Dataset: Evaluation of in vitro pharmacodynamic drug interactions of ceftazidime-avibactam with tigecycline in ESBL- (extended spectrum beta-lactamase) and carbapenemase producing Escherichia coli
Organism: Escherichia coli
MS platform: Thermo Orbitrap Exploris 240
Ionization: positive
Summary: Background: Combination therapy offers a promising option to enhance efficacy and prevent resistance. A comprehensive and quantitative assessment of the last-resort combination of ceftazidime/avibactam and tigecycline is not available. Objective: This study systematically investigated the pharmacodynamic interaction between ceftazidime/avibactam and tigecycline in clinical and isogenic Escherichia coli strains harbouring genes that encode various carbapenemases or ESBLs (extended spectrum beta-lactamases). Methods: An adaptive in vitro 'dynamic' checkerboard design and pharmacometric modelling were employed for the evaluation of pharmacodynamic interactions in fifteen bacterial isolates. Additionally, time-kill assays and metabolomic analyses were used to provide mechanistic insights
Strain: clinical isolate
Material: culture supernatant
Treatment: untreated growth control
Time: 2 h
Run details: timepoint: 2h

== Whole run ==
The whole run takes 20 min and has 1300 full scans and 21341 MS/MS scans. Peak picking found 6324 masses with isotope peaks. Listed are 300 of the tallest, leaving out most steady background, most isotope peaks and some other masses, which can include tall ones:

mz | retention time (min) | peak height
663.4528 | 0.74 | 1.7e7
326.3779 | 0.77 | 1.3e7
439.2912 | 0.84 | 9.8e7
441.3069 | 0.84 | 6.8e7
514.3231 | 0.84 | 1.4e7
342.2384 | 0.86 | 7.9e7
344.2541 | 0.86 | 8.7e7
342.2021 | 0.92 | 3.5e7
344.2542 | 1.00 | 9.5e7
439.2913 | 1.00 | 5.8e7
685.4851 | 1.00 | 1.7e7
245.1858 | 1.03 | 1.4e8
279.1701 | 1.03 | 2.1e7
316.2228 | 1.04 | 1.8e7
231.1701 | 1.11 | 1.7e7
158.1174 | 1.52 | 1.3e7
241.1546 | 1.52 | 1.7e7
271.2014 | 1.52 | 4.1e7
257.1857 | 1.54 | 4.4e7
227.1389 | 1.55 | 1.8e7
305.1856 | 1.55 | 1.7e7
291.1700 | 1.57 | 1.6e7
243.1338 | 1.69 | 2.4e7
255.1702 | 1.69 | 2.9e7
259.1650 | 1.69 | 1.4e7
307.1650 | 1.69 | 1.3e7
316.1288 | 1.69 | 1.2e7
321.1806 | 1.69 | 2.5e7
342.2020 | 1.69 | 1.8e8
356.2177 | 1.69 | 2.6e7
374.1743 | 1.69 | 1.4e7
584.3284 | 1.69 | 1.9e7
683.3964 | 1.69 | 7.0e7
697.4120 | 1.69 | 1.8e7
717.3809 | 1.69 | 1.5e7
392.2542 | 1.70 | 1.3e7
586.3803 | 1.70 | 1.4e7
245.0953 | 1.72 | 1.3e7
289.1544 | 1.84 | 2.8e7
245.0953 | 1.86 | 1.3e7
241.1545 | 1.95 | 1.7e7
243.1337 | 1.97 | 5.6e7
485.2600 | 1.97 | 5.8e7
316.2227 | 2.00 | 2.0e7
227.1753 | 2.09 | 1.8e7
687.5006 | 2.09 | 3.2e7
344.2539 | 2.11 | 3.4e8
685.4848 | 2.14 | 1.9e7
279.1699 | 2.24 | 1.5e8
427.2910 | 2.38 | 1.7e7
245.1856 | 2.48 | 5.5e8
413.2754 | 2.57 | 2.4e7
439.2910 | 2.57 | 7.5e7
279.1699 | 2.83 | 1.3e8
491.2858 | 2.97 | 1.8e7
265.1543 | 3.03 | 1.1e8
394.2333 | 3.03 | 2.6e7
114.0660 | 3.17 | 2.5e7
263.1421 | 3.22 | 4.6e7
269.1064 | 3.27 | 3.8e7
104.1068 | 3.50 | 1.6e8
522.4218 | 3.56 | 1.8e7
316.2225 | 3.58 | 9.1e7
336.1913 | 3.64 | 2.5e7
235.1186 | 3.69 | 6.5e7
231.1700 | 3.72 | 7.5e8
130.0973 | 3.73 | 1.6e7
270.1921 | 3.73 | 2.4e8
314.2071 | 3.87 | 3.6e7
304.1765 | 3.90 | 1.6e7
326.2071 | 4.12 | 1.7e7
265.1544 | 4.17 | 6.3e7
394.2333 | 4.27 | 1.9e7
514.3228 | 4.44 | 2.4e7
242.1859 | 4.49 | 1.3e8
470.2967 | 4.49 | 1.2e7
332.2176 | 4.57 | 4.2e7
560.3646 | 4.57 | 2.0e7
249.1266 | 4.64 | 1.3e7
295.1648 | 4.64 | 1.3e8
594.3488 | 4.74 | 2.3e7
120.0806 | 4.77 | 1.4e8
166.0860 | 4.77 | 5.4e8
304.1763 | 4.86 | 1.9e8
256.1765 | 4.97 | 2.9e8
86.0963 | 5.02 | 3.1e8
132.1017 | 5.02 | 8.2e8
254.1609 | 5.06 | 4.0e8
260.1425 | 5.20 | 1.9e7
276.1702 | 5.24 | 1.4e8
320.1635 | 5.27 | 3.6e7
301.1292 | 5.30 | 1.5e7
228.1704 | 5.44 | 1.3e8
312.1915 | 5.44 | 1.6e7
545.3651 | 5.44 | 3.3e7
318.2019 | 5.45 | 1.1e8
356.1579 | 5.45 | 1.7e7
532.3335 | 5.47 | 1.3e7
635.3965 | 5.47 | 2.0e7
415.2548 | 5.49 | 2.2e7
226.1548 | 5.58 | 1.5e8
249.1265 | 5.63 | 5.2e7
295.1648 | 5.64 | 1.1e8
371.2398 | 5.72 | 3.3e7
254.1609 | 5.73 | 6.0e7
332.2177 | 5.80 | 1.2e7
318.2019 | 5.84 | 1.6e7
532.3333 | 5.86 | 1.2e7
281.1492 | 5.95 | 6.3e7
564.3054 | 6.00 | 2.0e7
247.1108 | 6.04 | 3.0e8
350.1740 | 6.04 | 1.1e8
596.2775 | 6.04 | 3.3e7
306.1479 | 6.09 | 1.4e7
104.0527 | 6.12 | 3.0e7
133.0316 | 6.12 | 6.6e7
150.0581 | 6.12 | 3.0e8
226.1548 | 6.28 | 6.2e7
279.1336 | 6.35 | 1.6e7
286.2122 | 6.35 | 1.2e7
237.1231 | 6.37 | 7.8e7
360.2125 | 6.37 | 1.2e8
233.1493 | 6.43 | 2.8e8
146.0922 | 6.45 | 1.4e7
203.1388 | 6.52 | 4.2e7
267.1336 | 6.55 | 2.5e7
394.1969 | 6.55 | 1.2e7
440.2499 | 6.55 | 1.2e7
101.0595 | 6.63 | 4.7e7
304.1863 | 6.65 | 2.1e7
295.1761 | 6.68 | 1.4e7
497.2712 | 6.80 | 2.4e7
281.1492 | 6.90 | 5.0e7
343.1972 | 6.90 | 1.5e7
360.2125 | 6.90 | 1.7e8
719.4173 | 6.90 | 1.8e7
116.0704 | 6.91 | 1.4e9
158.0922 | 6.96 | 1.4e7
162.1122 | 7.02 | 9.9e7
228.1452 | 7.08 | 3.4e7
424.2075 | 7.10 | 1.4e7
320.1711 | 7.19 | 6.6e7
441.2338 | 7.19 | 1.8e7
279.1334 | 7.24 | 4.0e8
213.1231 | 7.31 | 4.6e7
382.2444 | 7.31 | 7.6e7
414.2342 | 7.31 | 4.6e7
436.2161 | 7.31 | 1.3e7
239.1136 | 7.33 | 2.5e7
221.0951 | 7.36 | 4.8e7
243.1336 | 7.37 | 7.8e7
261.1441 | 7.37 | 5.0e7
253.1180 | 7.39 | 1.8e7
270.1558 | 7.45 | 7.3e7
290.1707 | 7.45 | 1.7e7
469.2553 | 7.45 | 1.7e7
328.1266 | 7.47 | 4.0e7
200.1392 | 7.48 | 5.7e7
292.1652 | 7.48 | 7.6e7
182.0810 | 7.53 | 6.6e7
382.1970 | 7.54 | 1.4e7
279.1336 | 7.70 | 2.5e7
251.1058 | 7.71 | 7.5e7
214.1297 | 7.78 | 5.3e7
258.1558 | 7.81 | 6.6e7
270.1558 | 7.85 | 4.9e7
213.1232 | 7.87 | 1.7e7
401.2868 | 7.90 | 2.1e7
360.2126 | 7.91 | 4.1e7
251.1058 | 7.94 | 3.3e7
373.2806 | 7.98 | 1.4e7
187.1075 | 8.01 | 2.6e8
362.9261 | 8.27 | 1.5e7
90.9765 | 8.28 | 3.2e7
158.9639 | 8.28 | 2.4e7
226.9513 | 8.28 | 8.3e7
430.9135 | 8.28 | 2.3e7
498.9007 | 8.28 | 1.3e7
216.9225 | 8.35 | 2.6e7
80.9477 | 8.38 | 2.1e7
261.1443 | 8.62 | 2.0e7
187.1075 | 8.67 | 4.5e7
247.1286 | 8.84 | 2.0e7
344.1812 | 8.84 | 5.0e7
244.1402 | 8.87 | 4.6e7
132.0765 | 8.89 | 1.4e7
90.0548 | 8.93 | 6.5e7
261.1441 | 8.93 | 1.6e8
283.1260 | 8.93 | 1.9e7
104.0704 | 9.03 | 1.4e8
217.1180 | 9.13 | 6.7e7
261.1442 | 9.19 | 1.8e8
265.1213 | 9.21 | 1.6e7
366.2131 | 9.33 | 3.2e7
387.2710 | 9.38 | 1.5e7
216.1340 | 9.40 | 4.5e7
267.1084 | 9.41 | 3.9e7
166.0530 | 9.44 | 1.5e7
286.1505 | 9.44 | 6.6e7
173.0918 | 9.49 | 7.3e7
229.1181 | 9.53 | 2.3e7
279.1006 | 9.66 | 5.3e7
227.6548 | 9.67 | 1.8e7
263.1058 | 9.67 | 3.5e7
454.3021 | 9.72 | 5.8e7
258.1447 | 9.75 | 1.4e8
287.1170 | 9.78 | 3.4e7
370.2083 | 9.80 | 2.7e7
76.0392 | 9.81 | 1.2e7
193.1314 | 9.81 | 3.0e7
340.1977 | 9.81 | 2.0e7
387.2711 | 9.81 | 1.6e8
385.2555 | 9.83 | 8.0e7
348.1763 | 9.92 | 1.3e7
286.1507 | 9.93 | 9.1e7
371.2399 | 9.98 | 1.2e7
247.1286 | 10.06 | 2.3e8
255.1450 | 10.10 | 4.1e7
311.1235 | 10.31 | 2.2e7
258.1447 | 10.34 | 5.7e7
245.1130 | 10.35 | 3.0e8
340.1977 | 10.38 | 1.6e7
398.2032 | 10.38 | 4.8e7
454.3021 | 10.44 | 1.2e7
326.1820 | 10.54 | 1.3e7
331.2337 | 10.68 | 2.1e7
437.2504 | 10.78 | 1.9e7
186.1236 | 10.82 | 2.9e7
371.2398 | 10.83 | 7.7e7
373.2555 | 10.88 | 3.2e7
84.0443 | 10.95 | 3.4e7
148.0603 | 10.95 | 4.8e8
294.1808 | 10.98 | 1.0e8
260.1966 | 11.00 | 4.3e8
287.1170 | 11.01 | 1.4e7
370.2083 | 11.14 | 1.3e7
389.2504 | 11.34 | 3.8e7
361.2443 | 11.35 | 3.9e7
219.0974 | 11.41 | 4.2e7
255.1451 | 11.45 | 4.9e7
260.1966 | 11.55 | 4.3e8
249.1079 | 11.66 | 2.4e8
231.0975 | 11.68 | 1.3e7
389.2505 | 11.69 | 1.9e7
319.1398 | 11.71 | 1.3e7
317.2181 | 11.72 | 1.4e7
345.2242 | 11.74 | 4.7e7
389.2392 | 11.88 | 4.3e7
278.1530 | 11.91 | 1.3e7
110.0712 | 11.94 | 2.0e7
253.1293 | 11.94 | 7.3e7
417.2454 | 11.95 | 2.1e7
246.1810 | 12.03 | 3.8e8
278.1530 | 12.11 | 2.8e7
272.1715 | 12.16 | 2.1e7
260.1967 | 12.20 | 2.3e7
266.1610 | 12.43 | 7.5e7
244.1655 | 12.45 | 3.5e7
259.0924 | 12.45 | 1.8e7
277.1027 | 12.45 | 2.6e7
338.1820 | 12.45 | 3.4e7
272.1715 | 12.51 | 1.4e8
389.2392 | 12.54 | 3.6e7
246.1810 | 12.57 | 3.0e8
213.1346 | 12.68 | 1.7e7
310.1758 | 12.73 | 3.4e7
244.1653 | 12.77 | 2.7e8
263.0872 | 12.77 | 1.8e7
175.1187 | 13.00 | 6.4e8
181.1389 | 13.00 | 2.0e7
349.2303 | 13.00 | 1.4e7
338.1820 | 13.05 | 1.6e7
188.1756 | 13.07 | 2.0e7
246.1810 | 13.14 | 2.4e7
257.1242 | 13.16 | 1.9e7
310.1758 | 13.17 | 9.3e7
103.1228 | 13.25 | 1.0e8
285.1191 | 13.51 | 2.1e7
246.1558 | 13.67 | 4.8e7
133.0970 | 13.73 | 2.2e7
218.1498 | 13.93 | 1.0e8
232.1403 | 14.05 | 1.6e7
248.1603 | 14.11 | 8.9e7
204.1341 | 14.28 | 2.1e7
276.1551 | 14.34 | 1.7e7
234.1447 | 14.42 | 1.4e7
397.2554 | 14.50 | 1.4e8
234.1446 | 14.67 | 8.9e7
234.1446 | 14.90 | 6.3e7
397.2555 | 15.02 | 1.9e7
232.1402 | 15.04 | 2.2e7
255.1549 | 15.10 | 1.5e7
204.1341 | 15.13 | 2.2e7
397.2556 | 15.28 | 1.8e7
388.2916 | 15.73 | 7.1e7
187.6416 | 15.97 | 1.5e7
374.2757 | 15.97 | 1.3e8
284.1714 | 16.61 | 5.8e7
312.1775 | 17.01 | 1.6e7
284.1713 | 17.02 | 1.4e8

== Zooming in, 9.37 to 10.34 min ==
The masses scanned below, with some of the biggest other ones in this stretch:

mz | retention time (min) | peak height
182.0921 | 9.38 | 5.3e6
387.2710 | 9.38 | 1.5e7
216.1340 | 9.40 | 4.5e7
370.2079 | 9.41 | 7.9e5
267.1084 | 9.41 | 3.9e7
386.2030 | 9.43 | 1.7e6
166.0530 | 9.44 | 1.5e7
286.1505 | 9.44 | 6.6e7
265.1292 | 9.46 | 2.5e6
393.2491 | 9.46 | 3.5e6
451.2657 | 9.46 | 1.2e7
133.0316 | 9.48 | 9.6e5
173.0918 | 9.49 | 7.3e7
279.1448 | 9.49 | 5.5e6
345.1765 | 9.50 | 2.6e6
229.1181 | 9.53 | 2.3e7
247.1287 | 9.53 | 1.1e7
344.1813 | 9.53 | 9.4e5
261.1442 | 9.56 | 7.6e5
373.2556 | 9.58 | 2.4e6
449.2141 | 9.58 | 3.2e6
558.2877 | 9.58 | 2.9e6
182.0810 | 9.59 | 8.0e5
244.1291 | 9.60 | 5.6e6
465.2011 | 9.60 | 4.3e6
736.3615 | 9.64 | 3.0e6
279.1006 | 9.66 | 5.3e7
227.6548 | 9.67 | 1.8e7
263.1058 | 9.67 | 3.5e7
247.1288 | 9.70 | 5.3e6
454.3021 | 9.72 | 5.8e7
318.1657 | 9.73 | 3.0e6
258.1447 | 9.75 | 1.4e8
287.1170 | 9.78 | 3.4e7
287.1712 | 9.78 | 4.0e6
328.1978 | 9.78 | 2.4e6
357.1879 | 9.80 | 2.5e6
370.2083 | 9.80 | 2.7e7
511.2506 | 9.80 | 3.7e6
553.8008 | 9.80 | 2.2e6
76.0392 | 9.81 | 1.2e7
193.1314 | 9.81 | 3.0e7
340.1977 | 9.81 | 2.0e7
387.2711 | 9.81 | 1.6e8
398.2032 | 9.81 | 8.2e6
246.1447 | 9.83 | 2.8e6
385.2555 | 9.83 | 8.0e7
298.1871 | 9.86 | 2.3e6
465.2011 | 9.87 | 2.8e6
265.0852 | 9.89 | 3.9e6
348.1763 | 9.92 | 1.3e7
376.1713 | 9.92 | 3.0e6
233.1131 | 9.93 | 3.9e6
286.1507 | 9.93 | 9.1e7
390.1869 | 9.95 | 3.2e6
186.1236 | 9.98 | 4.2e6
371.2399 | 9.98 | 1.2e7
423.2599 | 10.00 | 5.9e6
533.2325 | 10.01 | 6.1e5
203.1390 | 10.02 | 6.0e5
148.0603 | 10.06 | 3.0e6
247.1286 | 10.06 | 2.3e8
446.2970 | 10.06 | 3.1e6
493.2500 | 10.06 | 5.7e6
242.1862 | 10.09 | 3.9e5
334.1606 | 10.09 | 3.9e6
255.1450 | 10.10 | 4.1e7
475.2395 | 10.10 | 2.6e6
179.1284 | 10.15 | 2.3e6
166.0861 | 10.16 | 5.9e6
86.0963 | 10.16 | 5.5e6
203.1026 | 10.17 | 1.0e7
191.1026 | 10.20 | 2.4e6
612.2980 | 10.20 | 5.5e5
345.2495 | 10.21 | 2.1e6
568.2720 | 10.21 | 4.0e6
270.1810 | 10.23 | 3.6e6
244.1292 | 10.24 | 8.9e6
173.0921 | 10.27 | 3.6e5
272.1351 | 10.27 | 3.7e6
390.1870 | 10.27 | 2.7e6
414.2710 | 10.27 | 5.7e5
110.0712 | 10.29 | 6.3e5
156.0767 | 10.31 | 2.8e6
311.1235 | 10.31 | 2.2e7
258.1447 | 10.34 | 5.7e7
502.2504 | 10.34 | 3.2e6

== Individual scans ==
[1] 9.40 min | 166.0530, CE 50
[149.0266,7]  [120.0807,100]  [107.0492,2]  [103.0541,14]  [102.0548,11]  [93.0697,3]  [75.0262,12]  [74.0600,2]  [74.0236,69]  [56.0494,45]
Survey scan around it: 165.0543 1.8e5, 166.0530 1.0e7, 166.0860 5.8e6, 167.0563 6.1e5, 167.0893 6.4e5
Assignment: Likely Methionine sulfoxide, C[S+]([O-])CCC(N)C(=O)O (C5H11NO3S, [M+H]+). Confidence 0.87. Class: Carboxylic acids and derivatives.
Peak assignments:
  56.0494 C3H6N+
  74.0236 C2H4NO2+
  102.0548 C4H8NO2+
  149.0266 C5H9O3S+
Structure candidates for C5H11NO3S [M+H]+, most likely first:
  Methionine sulfoxide, C[S+]([O-])CCC(N)C(=O)O (0.87)
  none of these (0.13)

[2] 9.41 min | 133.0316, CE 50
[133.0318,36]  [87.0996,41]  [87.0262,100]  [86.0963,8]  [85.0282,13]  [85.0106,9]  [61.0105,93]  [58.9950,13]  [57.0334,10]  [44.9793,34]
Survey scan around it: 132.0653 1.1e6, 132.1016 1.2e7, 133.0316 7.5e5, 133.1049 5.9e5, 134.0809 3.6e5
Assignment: Ion C5H9O2S+, likely [M+H]+ of C5H8O2S; structure open. Confidence 0.73.
Peak assignments:
  44.9793 CHS+
  57.0334 C3H5O+
  58.9950 C2H3S+
  61.0105 C2H5S+
  85.0106 C4H5S+
  85.0282 C4H5O2+
  87.0262 C4H7S+
  133.0318 C5H9O2S+ (precursor)
Structure candidates for C5H8O2S [M+H]+, most likely first:
  3-methylsulfanyloxolan-2-one, CSC1CCOC1=O (0.19)
  none of these (0.81)

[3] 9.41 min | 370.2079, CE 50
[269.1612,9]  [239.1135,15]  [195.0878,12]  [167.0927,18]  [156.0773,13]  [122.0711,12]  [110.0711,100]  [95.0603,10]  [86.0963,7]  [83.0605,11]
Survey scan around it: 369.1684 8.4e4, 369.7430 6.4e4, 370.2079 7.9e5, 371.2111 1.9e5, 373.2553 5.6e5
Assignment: Tentatively CCC(C)C(NC(=O)C(Cc1cnc[nH]1)NC(=O)C(N)C(C)O)C(=O)O or a related isomer (C16H27N5O5, [M+H]+). Confidence 0.51. Class: Polypeptides.
Peak assignments:
  83.0605 C4H7N2+
  86.0963 C5H12N+
  95.0603 C5H7N2+
  110.0711 C5H8N3+
  122.0711 C6H8N3+
  156.0773 C6H10N3O2+
  167.0927 C7H11N4O+
  195.0878 C8H11N4O2+
  239.1135 C10H15N4O3+
  269.1612 C12H21N4O3+

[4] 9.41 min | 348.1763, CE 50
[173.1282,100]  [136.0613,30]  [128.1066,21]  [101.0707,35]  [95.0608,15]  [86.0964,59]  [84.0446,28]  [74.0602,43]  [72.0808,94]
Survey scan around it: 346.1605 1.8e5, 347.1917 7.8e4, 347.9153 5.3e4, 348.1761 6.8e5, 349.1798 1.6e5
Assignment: Tentatively Thr-Val-Glu, CC(C)C(NC(=O)C(N)C(C)O)C(=O)NC(CCC(=O)O)C(=O)O or a related isomer (C14H25N3O7, [M+H]+). Confidence 0.50.
Peak assignments:
  72.0808 C4H10N+
  74.0602 C3H8NO+
  84.0446 C4H6NO+
  86.0964 C5H12N+
  95.0608 C5H7N2+
  101.0707 C4H9N2O+
  128.1066 C7H14NO+
  136.0613 C4H10NO4+
  173.1282 C8H17N2O2+
Structure candidates for C14H25N3O7 [M+H]+, most likely first:
  Thr-Val-Glu, CC(C)C(NC(=O)C(N)C(C)O)C(=O)NC(CCC(=O)O)C(=O)O (0.38)
  Val-Thr-Glu, CC(C)C(N)C(=O)NC(C(=O)NC(CCC(=O)O)C(=O)O)C(C)O (0.03)
  none of these (0.59)

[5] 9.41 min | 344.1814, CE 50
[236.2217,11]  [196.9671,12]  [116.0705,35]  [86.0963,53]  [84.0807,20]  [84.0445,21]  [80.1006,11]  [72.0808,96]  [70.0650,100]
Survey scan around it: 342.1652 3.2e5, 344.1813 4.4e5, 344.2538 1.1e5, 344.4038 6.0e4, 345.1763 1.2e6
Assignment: Tentatively Glu-Val-Pro, CC(C)C(NC(=O)C(N)CCC(=O)O)C(=O)N1CCCC1C(=O)O or a related isomer (C15H25N3O6, [M+H]+). Confidence 0.54. Class: Carboxylic acids and derivatives.
Peak assignments:
  70.0650 C4H8N+
  72.0808 C4H10N+
  84.0445 C4H6NO+
  84.0807 C5H10N+
  86.0963 C5H12N+
  116.0705 C5H10NO2+

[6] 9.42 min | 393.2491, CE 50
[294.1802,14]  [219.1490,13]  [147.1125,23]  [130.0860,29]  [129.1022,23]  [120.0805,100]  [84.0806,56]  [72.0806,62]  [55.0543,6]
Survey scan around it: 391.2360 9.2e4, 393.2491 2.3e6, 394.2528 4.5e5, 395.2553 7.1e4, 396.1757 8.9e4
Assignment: Tentatively valylphenylalanyllysine, CC(C)C(N)C(=O)NC(Cc1ccccc1)C(=O)NC(CCCCN)C(=O)O or a related isomer (C20H32N4O4, [M+H]+). Confidence 0.69. Class: Polypeptides.
Peak assignments:
  55.0543 C4H7+
  72.0806 C4H10N+
  84.0806 C5H10N+
  120.0805 C8H10N+
  129.1022 C6H13N2O+
  130.0860 C6H12NO2+
  147.1125 C6H15N2O2+
  219.1490 C13H19N2O+
  294.1802 C15H24N3O3+

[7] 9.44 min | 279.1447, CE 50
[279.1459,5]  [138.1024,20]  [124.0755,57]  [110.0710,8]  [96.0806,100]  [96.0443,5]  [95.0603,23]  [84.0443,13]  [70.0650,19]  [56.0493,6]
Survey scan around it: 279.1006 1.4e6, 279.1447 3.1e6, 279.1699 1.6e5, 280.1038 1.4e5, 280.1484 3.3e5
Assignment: Ion formula probably C13H19N4O3+. Confidence 0.63.
Peak assignments:
  56.0493 C3H6N+
  70.0650 C4H8N+
  84.0443 C4H6NO+
  95.0603 C5H7N2+
  96.0443 C5H6NO+
  96.0806 C6H10N+
  110.0710 C5H8N3+
  124.0755 C7H10NO+
  138.1024 C7H12N3+
  279.1459 C13H19N4O3+ (precursor)
Structure candidates for C13H20N4O4 [M+H-H2O]+, most likely first:
  O=C(O)C(Cc1cnc[nH]1)NCCN1CCCC1C(=O)O (0.22)
  none of these (0.78)

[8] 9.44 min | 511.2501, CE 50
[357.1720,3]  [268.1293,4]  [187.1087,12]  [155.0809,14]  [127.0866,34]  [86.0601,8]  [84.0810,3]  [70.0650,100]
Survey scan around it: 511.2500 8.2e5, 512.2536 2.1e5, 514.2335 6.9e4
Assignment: Tentatively CC(NC(=O)C1CCCN1C(=O)CNC(=O)C1CC(O)CN1C(=O)C1CCCN1C(=O)CN)C(=O)O or a related isomer (C22H34N6O8, [M+H]+). Confidence 0.54.
Peak assignments:
  70.0650 C4H8N+
  86.0601 C4H8NO+
  127.0866 C6H11N2O+
  155.0809 C7H11N2O2+
  268.1293 C12H18N3O4+

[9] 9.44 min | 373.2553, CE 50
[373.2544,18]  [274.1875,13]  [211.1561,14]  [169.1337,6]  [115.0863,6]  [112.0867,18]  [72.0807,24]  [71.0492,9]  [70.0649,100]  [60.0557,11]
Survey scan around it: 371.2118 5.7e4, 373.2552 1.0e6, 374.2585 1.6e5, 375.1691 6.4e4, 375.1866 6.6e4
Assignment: Tentatively Arg-Val-Val, CC(C)C(NC(=O)C(NC(=O)C(N)CCCN=C(N)N)C(C)C)C(=O)O or a related isomer (C16H32N6O4, [M+H]+). Confidence 0.50.
Peak assignments:
  70.0649 C4H8N+
  71.0492 C4H7O+
  72.0807 C4H10N+
  112.0867 C5H10N3+
  115.0863 C5H11N2O+
  169.1337 C9H17N2O+
  274.1875 C11H24N5O3+
  373.2544 C16H33N6O4+ (precursor)

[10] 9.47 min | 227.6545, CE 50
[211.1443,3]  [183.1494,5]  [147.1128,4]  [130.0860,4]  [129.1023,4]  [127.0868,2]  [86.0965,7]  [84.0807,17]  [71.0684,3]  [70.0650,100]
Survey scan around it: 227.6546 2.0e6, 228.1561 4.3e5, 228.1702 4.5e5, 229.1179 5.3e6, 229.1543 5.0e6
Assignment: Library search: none. No confident formula.

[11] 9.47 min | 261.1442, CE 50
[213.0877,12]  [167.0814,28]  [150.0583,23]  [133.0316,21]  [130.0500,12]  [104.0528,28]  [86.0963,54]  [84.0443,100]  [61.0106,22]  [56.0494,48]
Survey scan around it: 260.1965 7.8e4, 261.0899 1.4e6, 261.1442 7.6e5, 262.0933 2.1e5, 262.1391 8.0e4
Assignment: Tentatively gamma-Glutamylleucine, CC(C)CC(NC(=O)CCC(N)C(=O)O)C(=O)O or a related isomer (C11H20N2O5, [M+H]+). This scan alone may not settle the call. Confidence 0.56. The spectrum may be mixed.
Peak assignments:
  56.0494 C3H6N+
  84.0443 C4H6NO+
  86.0963 C5H12N+
  130.0500 C5H8NO3+
  167.0814 C8H11N2O2+
  213.0877 C9H13N2O4+

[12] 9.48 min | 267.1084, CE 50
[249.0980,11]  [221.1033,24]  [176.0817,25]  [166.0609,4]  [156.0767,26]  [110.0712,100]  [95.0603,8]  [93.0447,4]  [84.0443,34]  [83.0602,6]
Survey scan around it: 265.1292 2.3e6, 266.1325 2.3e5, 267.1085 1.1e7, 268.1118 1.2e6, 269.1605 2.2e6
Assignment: Tentatively O=C1CCC(C(=O)NC(Cc2cnc[nH]2)C(=O)O)N1 or a related isomer (C11H14N4O4, [M+H]+). Confidence 0.52.
Peak assignments:
  83.0602 C4H7N2+
  84.0443 C4H6NO+
  95.0603 C5H7N2+
  110.0712 C5H8N3+
  156.0767 C6H10N3O2+
  166.0609 C7H8N3O2+
  176.0817 C9H10N3O+
  221.1033 C10H13N4O2+
  249.0980 C11H13N4O3+
Structure candidates for C11H14N4O4 [M+H]+, most likely first:
  O=C1CCC(C(=O)NC(Cc2cnc[nH]2)C(=O)O)N1 (0.37)
  none of these (0.63)

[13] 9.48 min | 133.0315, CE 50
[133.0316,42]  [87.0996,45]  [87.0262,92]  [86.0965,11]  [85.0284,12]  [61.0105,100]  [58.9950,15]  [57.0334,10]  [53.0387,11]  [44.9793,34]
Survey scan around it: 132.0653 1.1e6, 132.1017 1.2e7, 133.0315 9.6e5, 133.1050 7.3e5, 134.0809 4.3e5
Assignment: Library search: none. No confident formula. Mass differences fit CH2O2 to 87.0262, CH4S to 85.0284. By mass alone: 85.0284 C4H5O2+, 57.0334 C3H5O+, 53.0387 C4H5+.

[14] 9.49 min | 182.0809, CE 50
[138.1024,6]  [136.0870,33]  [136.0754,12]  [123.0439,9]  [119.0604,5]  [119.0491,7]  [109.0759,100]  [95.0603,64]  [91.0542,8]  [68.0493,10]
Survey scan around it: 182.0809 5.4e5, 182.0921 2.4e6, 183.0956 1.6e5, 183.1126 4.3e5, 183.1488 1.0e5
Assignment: Ion formula C9H12NO3+; adduct and structure open. Much of the strong signal is not assigned to this ion. The spectrum may be mixed.

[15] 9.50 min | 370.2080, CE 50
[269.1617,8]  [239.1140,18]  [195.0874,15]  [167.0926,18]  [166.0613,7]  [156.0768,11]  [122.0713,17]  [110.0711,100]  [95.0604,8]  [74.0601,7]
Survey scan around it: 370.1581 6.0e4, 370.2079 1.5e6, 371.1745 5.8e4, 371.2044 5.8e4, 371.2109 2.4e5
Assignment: Tentatively CCC(C)C(NC(=O)C(Cc1cnc[nH]1)NC(=O)C(N)C(C)O)C(=O)O or a related isomer (C16H27N5O5, [M+H]+). Confidence 0.51. Class: Polypeptides.
Peak assignments:
  74.0601 C3H8NO+
  95.0604 C5H7N2+
  110.0711 C5H8N3+
  122.0713 C6H8N3+
  156.0768 C6H10N3O2+
  166.0613 C7H8N3O2+
  167.0926 C7H11N4O+
  195.0874 C8H11N4O2+
  239.1140 C10H15N4O3+

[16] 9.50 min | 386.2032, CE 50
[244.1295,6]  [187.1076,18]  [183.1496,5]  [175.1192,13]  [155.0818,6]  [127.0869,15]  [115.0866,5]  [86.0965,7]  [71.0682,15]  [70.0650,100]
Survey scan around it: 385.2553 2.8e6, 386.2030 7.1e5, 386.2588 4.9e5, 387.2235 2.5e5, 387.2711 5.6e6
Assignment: Ion C16H28N5O6+, likely [M+H]+ of C16H27N5O6; structure open. Confidence 0.84. Class: Polypeptides.
Peak assignments:
  70.0650 C4H8N+
  86.0965 C5H12N+
  115.0866 C5H11N2O+
  127.0869 C6H11N2O+
  155.0818 C7H11N2O2+
  175.1192 C6H15N4O2+
  183.1496 C10H19N2O+
  187.1076 C8H15N2O3+
  244.1295 C10H18N3O4+
Structure candidates for C16H27N5O6 [M+H]+, most likely first:
  CC(N)C(=O)NC(C)C(=O)NCC(=O)N1CCCC1C(=O)NC(C)C(=O)O (in silico) (0.17)
  none of these (0.83)

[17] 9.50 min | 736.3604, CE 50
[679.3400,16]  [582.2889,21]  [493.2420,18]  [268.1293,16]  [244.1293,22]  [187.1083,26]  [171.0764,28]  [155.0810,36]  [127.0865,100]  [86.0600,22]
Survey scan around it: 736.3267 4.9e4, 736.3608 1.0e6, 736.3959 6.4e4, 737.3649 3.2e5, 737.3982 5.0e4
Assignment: Ion C32H50N9O11+, likely [M+H]+ of C32H49N9O11; structure open. Confidence 0.78.
Peak assignments:
  86.0600 C4H8NO+
  127.0865 C6H11N2O+
  155.0810 C7H11N2O2+
  171.0764 C7H11N2O3+
  187.1083 C8H15N2O3+
  244.1293 C10H18N3O4+
  679.3400 C30H47N8O10+
Structure candidates for C32H49N9O11 [M+H]+, most likely first:
  CC(NC(=O)C1CCCN1C(=O)CNC(=O)C(C)NC(=O)C1CCCN1C(=O)CNC(=O)C1CC(O)CN1C(=O)C1CCCN1C(=O)CN)C(=O)O (in silico) (0.16)
  none of these (0.84)

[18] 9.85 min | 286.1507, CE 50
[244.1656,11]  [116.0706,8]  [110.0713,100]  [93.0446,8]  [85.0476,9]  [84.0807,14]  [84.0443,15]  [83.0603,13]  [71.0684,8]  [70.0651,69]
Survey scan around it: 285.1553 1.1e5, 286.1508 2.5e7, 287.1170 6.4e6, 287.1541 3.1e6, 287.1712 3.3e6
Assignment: Ion formula probably C11H20N5O4+. Confidence 0.65.
Peak assignments:
  70.0651 C4H8N+
  83.0603 C4H7N2+
  84.0443 C4H6NO+
  84.0807 C5H10N+
  93.0446 C5H5N2+
  110.0713 C5H8N3+
  116.0706 C5H10NO2+

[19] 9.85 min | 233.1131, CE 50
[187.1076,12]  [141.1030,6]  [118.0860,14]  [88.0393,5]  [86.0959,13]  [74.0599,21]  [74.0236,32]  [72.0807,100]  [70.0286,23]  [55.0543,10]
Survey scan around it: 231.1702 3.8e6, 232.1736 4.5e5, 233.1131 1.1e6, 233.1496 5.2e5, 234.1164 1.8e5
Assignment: Tentative: Aspartyl-Valine (C9H16N2O5, [M+H]+), CC(C)C(NC(=O)C(N)CC(=O)O)C(=O)O, or a close isomer.
Peak assignments:
  70.0286 C3H4NO+
  72.0807 C4H10N+
  74.0236 C2H4NO2+
  118.0860 C5H12NO2+
  141.1030 C7H13N2O+
  187.1076 C8H15N2O3+

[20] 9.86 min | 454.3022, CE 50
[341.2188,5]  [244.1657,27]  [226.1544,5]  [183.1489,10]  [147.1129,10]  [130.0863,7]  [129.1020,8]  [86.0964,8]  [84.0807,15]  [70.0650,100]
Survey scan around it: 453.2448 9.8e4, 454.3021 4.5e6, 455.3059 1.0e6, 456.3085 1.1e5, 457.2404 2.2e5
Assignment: Ion C22H40N5O5+, likely [M+H]+ of C22H39N5O5; structure open. Confidence 1.00. Class: Polypeptides.
Peak assignments:
  70.0650 C4H8N+
  84.0807 C5H10N+
  86.0964 C5H12N+
  129.1020 C6H13N2O+
  130.0863 C6H12NO2+
  147.1129 C6H15N2O2+
  183.1489 C10H19N2O+
  226.1544 C11H20N3O2+
  244.1657 C11H22N3O3+
  341.2188 C16H29N4O4+
Structure candidates for C22H39N5O5 [M+H]+, most likely first:
  CCC(C)C(N)C(=O)N1CCCC1C(=O)N1CCCC1C(=O)NC(CCCCN)C(=O)O (in silico) (0.20)
  none of these (0.80)

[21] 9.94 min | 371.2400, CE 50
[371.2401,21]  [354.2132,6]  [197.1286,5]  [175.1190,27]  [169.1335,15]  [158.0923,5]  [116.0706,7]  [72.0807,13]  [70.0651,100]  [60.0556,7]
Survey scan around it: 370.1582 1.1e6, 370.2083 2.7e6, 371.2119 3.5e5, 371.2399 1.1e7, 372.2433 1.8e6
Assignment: Ion formula C16H31N6O4+; adduct and structure open. Confidence 1.00.
Peak assignments:
  70.0651 C4H8N+
  72.0807 C4H10N+
  116.0706 C5H10NO2+
  158.0923 C6H12N3O2+
  169.1335 C9H17N2O+
  175.1190 C6H15N4O2+
  197.1286 C10H17N2O2+
  354.2132 C16H28N5O4+
  371.2401 C16H31N6O4+ (precursor)

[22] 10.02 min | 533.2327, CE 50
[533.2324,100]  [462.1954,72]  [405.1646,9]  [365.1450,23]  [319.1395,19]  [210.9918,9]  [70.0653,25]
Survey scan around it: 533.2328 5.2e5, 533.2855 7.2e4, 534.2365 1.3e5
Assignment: Ion C22H34N6NaO8+, likely [M+Na]+ of C22H34N6O8; structure open. Confidence 0.95. Class: Polypeptides.
Peak assignments:
  70.0653 C4H8N+
  365.1450 C16H21N4O6+
  462.1954 C19H29N5NaO7+
  533.2324 C22H34N6NaO8+ (precursor)
Structure candidates for C22H34N6O8 [M+Na]+, most likely first:
  CC(NC(=O)C1CCCN1C(=O)CNC(=O)C1CC(O)CN1C(=O)C1CCCN1C(=O)CN)C(=O)O (0.10)
  none of these (0.90)

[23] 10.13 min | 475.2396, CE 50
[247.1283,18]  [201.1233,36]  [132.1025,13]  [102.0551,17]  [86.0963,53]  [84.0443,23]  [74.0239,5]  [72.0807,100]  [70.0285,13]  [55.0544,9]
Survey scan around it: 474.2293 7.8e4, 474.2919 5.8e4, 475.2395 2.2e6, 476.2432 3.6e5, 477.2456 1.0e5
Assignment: Ion formula C20H35N4O9+; adduct and structure open. Confidence 1.00.
Peak assignments:
  55.0544 C4H7+
  70.0285 C3H4NO+
  72.0807 C4H10N+
  74.0239 C2H4NO2+
  84.0443 C4H6NO+
  86.0963 C5H12N+
  102.0551 C4H8NO2+
  132.1025 C6H14NO2+
  201.1233 C9H17N2O3+
  247.1283 C10H19N2O5+

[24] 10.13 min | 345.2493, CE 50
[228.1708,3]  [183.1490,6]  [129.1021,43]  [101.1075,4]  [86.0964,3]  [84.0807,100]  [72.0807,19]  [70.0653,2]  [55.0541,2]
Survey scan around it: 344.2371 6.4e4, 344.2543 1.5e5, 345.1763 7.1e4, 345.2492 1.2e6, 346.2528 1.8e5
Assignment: Ion C16H33N4O4+, likely [M+H]+ of C16H32N4O4; structure open. Confidence 0.99. Class: Polypeptides.
Peak assignments:
  72.0807 C4H10N+
  84.0807 C5H10N+
  101.1075 C5H13N2+
  129.1021 C6H13N2O+
  183.1490 C10H19N2O+

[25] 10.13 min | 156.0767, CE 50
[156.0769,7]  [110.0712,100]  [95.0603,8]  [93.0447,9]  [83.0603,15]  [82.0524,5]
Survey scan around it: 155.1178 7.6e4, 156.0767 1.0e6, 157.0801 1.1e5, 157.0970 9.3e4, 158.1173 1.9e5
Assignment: [M+H]+ of histidine (C6H9N3O2); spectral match. NC(Cc1cnc[nH]1)C(=O)O.
Peak assignments:
  83.0603 C4H7N2+
  93.0447 C5H5N2+
  95.0603 C5H7N2+
  110.0712 C5H8N3+ histidine immonium
  156.0769 C6H10N3O2+ (precursor)

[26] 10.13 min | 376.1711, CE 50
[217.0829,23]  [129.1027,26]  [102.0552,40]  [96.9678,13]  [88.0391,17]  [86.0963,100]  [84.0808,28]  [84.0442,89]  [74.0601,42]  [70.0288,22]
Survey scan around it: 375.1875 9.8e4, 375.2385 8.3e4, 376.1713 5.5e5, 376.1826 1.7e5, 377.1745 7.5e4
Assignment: Ion C15H26N3O8+, likely [M+H]+ of C15H25N3O8; structure open. Confidence 0.98.
Peak assignments:
  70.0288 C3H4NO+
  74.0601 C3H8NO+
  84.0442 C4H6NO+
  84.0808 C5H10N+
  86.0963 C5H12N+
  88.0391 C3H6NO2+
  102.0552 C4H8NO2+
  129.1027 C6H13N2O+

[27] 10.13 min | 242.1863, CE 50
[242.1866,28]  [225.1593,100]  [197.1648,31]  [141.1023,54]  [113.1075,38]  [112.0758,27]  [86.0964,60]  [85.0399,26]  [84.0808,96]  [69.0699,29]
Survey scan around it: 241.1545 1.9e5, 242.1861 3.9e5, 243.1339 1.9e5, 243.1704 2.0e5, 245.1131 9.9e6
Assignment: Ion C12H24N3O2+, likely [M+H]+ of C12H23N3O2; structure open. Confidence 0.74.
Peak assignments:
  69.0699 C5H9+
  84.0808 C5H10N+
  85.0399 C3H5N2O+
  86.0964 C5H12N+
  112.0758 C6H10NO+
  113.1075 C6H13N2+
  141.1023 C7H13N2O+
  197.1648 C11H21N2O+
  225.1593 C12H21N2O2+
  242.1866 C12H24N3O2+ (precursor)
Structure candidates for C12H23N3O2 [M+H]+, most likely first:
  3-(4-aminobutyl)-6-(2-methylpropyl)piperazine-2,5-dione, CC(C)CC1NC(=O)C(CCCCN)NC1=O (0.34)
  3-(4-aminobutyl)-6-[(2S)-butan-2-yl]piperazine-2,5-dione, CCC(C)C1NC(=O)C(CCCCN)NC1=O (in silico) (0.12)
  none of these (0.54)

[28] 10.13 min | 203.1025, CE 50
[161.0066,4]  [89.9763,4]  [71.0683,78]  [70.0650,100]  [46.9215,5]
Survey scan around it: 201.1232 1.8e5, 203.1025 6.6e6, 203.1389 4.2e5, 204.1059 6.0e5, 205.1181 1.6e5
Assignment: Ion formula C8H15N2O4+; adduct and structure open. Confidence 0.99.
Peak assignments:
  70.0650 C4H8N+

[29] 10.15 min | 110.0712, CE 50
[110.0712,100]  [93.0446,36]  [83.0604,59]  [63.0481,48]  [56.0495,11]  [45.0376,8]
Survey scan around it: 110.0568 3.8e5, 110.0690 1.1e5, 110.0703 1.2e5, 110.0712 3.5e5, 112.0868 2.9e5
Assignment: Ion formula C5H8N3+; adduct and structure open. Possibly formed in the source. Confidence 1.00.
Peak assignments:
  56.0495 C3H6N+
  83.0604 C4H7N2+
  93.0446 C5H5N2+
  110.0712 C5H8N3+ (precursor)

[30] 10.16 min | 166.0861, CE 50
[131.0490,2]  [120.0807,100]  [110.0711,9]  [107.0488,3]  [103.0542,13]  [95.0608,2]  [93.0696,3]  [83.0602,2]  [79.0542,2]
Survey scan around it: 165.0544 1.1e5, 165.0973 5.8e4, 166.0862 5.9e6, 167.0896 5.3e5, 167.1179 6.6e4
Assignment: Ion formula C9H12NO2+; adduct and structure open. Confidence 1.00. Class: Carboxylic acids and derivatives. Possibly formed in the source.
Peak assignments:
  103.0542 C8H7+
  120.0807 C8H10N+

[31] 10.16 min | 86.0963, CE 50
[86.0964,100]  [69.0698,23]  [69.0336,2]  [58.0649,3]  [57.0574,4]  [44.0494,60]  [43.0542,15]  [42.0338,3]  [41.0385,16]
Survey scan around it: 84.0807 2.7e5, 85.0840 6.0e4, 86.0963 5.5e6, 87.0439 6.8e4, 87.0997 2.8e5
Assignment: Ion formula C5H12N+; adduct and structure open. Possibly formed in the source. Confidence 1.00.
Peak assignments:
  41.0385 C3H5+
  42.0338 C2H4N+
  43.0542 C3H7+
  44.0494 C2H6N+
  58.0649 C3H8N+
  69.0698 C5H9+
  86.0964 C5H12N+ (precursor)

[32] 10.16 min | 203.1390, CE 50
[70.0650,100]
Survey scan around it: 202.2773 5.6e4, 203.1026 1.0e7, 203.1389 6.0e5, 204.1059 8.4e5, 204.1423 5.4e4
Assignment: Ion formula C9H19N2O3+; adduct and structure open. Confidence 0.99.
Peak assignments:
  70.0650 C4H8N+

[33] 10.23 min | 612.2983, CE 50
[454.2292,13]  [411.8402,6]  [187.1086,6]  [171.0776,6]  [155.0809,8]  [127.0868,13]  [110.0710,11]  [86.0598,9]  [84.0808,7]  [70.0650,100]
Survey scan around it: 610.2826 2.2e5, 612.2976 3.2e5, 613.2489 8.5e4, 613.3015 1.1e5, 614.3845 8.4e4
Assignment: Ion C26H42N7O10+, likely [M+H]+ of C26H41N7O10; structure open. Confidence 0.78. Class: Polypeptides.
Peak assignments:
  70.0650 C4H8N+
  84.0808 C5H10N+
  86.0598 C4H8NO+
  110.0710 C5H8N3+
  127.0868 C6H11N2O+
  155.0809 C7H11N2O2+
  454.2292 C20H32N5O7+

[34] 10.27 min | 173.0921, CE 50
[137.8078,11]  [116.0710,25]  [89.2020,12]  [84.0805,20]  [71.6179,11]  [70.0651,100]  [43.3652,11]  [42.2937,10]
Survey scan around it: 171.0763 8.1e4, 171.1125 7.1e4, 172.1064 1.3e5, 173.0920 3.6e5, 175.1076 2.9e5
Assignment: [M+H]+ of C7H12N2O3: Glycyl-L-proline, NCC(=O)N1CCCC1C(=O)O, or an isomer much like it. Confidence 0.95. Class: Carboxylic acids and derivatives.
Peak assignments:
  70.0651 C4H8N+
  84.0805 C5H10N+
  116.0710 C5H10NO2+

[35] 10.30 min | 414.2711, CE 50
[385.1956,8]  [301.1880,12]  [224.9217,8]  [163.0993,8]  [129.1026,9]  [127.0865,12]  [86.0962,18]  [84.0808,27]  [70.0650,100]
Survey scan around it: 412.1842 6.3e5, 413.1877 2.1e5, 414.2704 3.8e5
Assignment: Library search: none. Formula candidates: C19H36N5O5+ 0.33. By mass alone: 129.1026 C6H13N2O+, 127.0865 C6H11N2O+, 86.0962 C5H12N+, 84.0808 C5H10N+, 70.0650 C4H8N+. Commonly read as 86.0962 (leucine or isoleucine immonium), 84.0808 (lysine or pipecolate immonium), 70.0650 (proline immonium), though other structures fit.

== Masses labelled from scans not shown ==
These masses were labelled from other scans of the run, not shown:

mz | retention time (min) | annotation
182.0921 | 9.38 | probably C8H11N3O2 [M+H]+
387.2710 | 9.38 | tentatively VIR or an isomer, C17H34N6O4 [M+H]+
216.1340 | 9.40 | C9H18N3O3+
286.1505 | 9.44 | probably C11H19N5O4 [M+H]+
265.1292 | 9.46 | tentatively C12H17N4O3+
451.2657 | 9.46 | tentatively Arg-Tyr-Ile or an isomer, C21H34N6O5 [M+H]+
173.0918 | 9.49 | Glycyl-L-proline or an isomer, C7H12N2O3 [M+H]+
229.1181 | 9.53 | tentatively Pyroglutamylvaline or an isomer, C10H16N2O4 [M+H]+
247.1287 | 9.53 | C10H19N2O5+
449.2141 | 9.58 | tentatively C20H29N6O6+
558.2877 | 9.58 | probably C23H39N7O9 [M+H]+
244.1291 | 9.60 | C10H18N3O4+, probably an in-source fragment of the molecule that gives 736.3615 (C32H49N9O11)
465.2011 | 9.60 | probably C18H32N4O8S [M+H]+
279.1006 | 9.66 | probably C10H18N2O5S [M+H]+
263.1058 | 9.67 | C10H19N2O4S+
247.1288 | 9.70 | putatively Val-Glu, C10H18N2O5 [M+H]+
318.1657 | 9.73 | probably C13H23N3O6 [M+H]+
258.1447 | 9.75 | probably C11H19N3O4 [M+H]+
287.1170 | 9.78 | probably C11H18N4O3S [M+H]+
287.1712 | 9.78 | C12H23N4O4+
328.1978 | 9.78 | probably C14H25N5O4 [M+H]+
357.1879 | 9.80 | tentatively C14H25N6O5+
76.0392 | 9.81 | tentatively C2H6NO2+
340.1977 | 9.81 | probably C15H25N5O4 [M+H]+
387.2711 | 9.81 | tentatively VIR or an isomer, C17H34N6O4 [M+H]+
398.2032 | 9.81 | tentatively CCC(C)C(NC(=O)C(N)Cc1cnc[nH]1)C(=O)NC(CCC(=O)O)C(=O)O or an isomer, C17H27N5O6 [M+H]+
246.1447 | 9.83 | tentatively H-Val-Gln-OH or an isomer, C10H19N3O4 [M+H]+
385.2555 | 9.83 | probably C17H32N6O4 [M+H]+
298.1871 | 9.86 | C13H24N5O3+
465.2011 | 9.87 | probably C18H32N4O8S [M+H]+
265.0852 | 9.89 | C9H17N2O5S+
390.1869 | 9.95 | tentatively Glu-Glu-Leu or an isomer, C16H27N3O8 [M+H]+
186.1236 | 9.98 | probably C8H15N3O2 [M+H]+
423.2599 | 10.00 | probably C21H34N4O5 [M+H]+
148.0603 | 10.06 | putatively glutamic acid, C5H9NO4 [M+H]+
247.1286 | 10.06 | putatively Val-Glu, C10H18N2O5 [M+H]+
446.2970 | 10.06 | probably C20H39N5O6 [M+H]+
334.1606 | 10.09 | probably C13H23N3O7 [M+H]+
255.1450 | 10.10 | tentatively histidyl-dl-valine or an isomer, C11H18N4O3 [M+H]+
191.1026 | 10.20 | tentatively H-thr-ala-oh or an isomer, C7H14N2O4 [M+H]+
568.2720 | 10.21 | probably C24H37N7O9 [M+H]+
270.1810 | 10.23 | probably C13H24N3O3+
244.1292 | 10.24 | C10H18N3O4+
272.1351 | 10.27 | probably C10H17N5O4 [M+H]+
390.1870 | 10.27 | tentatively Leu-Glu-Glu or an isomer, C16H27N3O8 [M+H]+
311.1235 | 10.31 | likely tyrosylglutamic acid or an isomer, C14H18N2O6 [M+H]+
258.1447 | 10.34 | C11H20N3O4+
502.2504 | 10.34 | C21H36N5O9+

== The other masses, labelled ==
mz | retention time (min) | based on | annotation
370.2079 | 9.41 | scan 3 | tentatively CCC(C)C(NC(=O)C(Cc1cnc[nH]1)NC(=O)C(N)C(C)O)C(=O)O or an isomer, C16H27N5O5 [M+H]+
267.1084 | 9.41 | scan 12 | tentatively O=C1CCC(C(=O)NC(Cc2cnc[nH]2)C(=O)O)N1 or an isomer, C11H14N4O4 [M+H]+
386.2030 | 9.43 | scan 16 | probably C16H27N5O6 [M+H]+
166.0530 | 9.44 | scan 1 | likely Methionine sulfoxide, C5H11NO3S [M+H]+
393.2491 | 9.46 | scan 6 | tentatively valylphenylalanyllysine or an isomer, C20H32N4O4 [M+H]+
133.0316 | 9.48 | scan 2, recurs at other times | probably C5H8O2S [M+H]+ (perhaps background, or a peak's tail)
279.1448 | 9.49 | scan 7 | tentatively C13H19N4O3+
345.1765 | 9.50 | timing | probably [2M+H]+ of the molecule that gives 173.0918 (Glycyl-L-proline or an isomer)
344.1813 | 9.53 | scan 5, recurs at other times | tentatively Glu-Val-Pro or an isomer, C15H25N3O6 [M+H]+ (perhaps background, or a peak's tail)
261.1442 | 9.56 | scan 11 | tentatively gamma-Glutamylleucine or an isomer, C11H20N2O5 [M+H]+ (the spectrum may be mixed)
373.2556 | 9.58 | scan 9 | tentatively Arg-Val-Val or an isomer, C16H32N6O4 [M+H]+
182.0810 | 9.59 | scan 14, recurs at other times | probably C9H12NO3+ (the spectrum may be mixed) (perhaps background, or a peak's tail)
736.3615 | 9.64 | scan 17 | probably C32H49N9O11 [M+H]+
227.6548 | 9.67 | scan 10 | unknown
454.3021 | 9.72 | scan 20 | probably C22H39N5O5 [M+H]+
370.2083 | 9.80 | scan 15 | tentatively CCC(C)C(NC(=O)C(Cc1cnc[nH]1)NC(=O)C(N)C(C)O)C(=O)O or an isomer, C16H27N5O5 [M+H]+
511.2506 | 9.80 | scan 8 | tentatively CC(NC(=O)C1CCCN1C(=O)CNC(=O)C1CC(O)CN1C(=O)C1CCCN1C(=O)CN)C(=O)O or an isomer, C22H34N6O8 [M+H]+
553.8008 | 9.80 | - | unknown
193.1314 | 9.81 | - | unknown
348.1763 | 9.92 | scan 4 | tentatively Thr-Val-Glu or an isomer, C14H25N3O7 [M+H]+
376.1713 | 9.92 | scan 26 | probably C15H25N3O8 [M+H]+
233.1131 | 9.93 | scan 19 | tentatively Aspartyl-Valine or an isomer, C9H16N2O5 [M+H]+
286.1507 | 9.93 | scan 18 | tentatively C11H20N5O4+
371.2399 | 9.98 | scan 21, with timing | probably [2M+H]+ of the molecule that gives 186.1236 (C8H15N3O2)
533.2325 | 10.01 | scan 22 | probably C22H34N6O8 [M+Na]+
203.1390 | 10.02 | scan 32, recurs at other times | C9H19N2O3+ (perhaps background, or a peak's tail)
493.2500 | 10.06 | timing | probably [2M+H]+ of the molecule that gives 247.1286 (putatively Val-Glu)
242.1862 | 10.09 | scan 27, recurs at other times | probably C12H23N3O2 [M+H]+ (perhaps background, or a peak's tail)
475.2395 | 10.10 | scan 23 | C20H35N4O9+
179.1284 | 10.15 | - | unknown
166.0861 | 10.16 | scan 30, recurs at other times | C9H12NO2+ (perhaps background, or a peak's tail)
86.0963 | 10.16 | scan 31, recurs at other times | C5H12N+ (perhaps background, or a peak's tail)
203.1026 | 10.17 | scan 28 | C8H15N2O4+
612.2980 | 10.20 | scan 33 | probably C26H41N7O10 [M+H]+
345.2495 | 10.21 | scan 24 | probably C16H32N4O4 [M+H]+
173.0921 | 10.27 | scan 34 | Glycyl-L-proline or an isomer, C7H12N2O3 [M+H]+
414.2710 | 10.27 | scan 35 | unknown
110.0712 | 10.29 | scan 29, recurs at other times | C5H8N3+ (perhaps background, or a peak's tail)
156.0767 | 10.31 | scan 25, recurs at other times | putatively histidine, C6H9N3O2 [M+H]+ (perhaps background, or a peak's tail)

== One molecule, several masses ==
- At 9.49 min, 2 masses probably come from one molecule, Glycyl-L-proline or an isomer (C7H12N2O3): 173.0918 [M+H]+ and 345.1765 [2M+H]+.
- At 9.64 min, 2 masses probably come from one molecule, C32H49N9O11: 736.3615 [M+H]+ and 244.1291 fragment.
- At 9.98 min, 2 masses probably come from one molecule, C8H15N3O2: 186.1236 [M+H]+ and 371.2399 [2M+H]+.
- At 10.06 min, 2 masses probably come from one molecule, putatively Val-Glu (C10H18N2O5): 247.1286 [M+H]+ and 493.2500 [2M+H]+.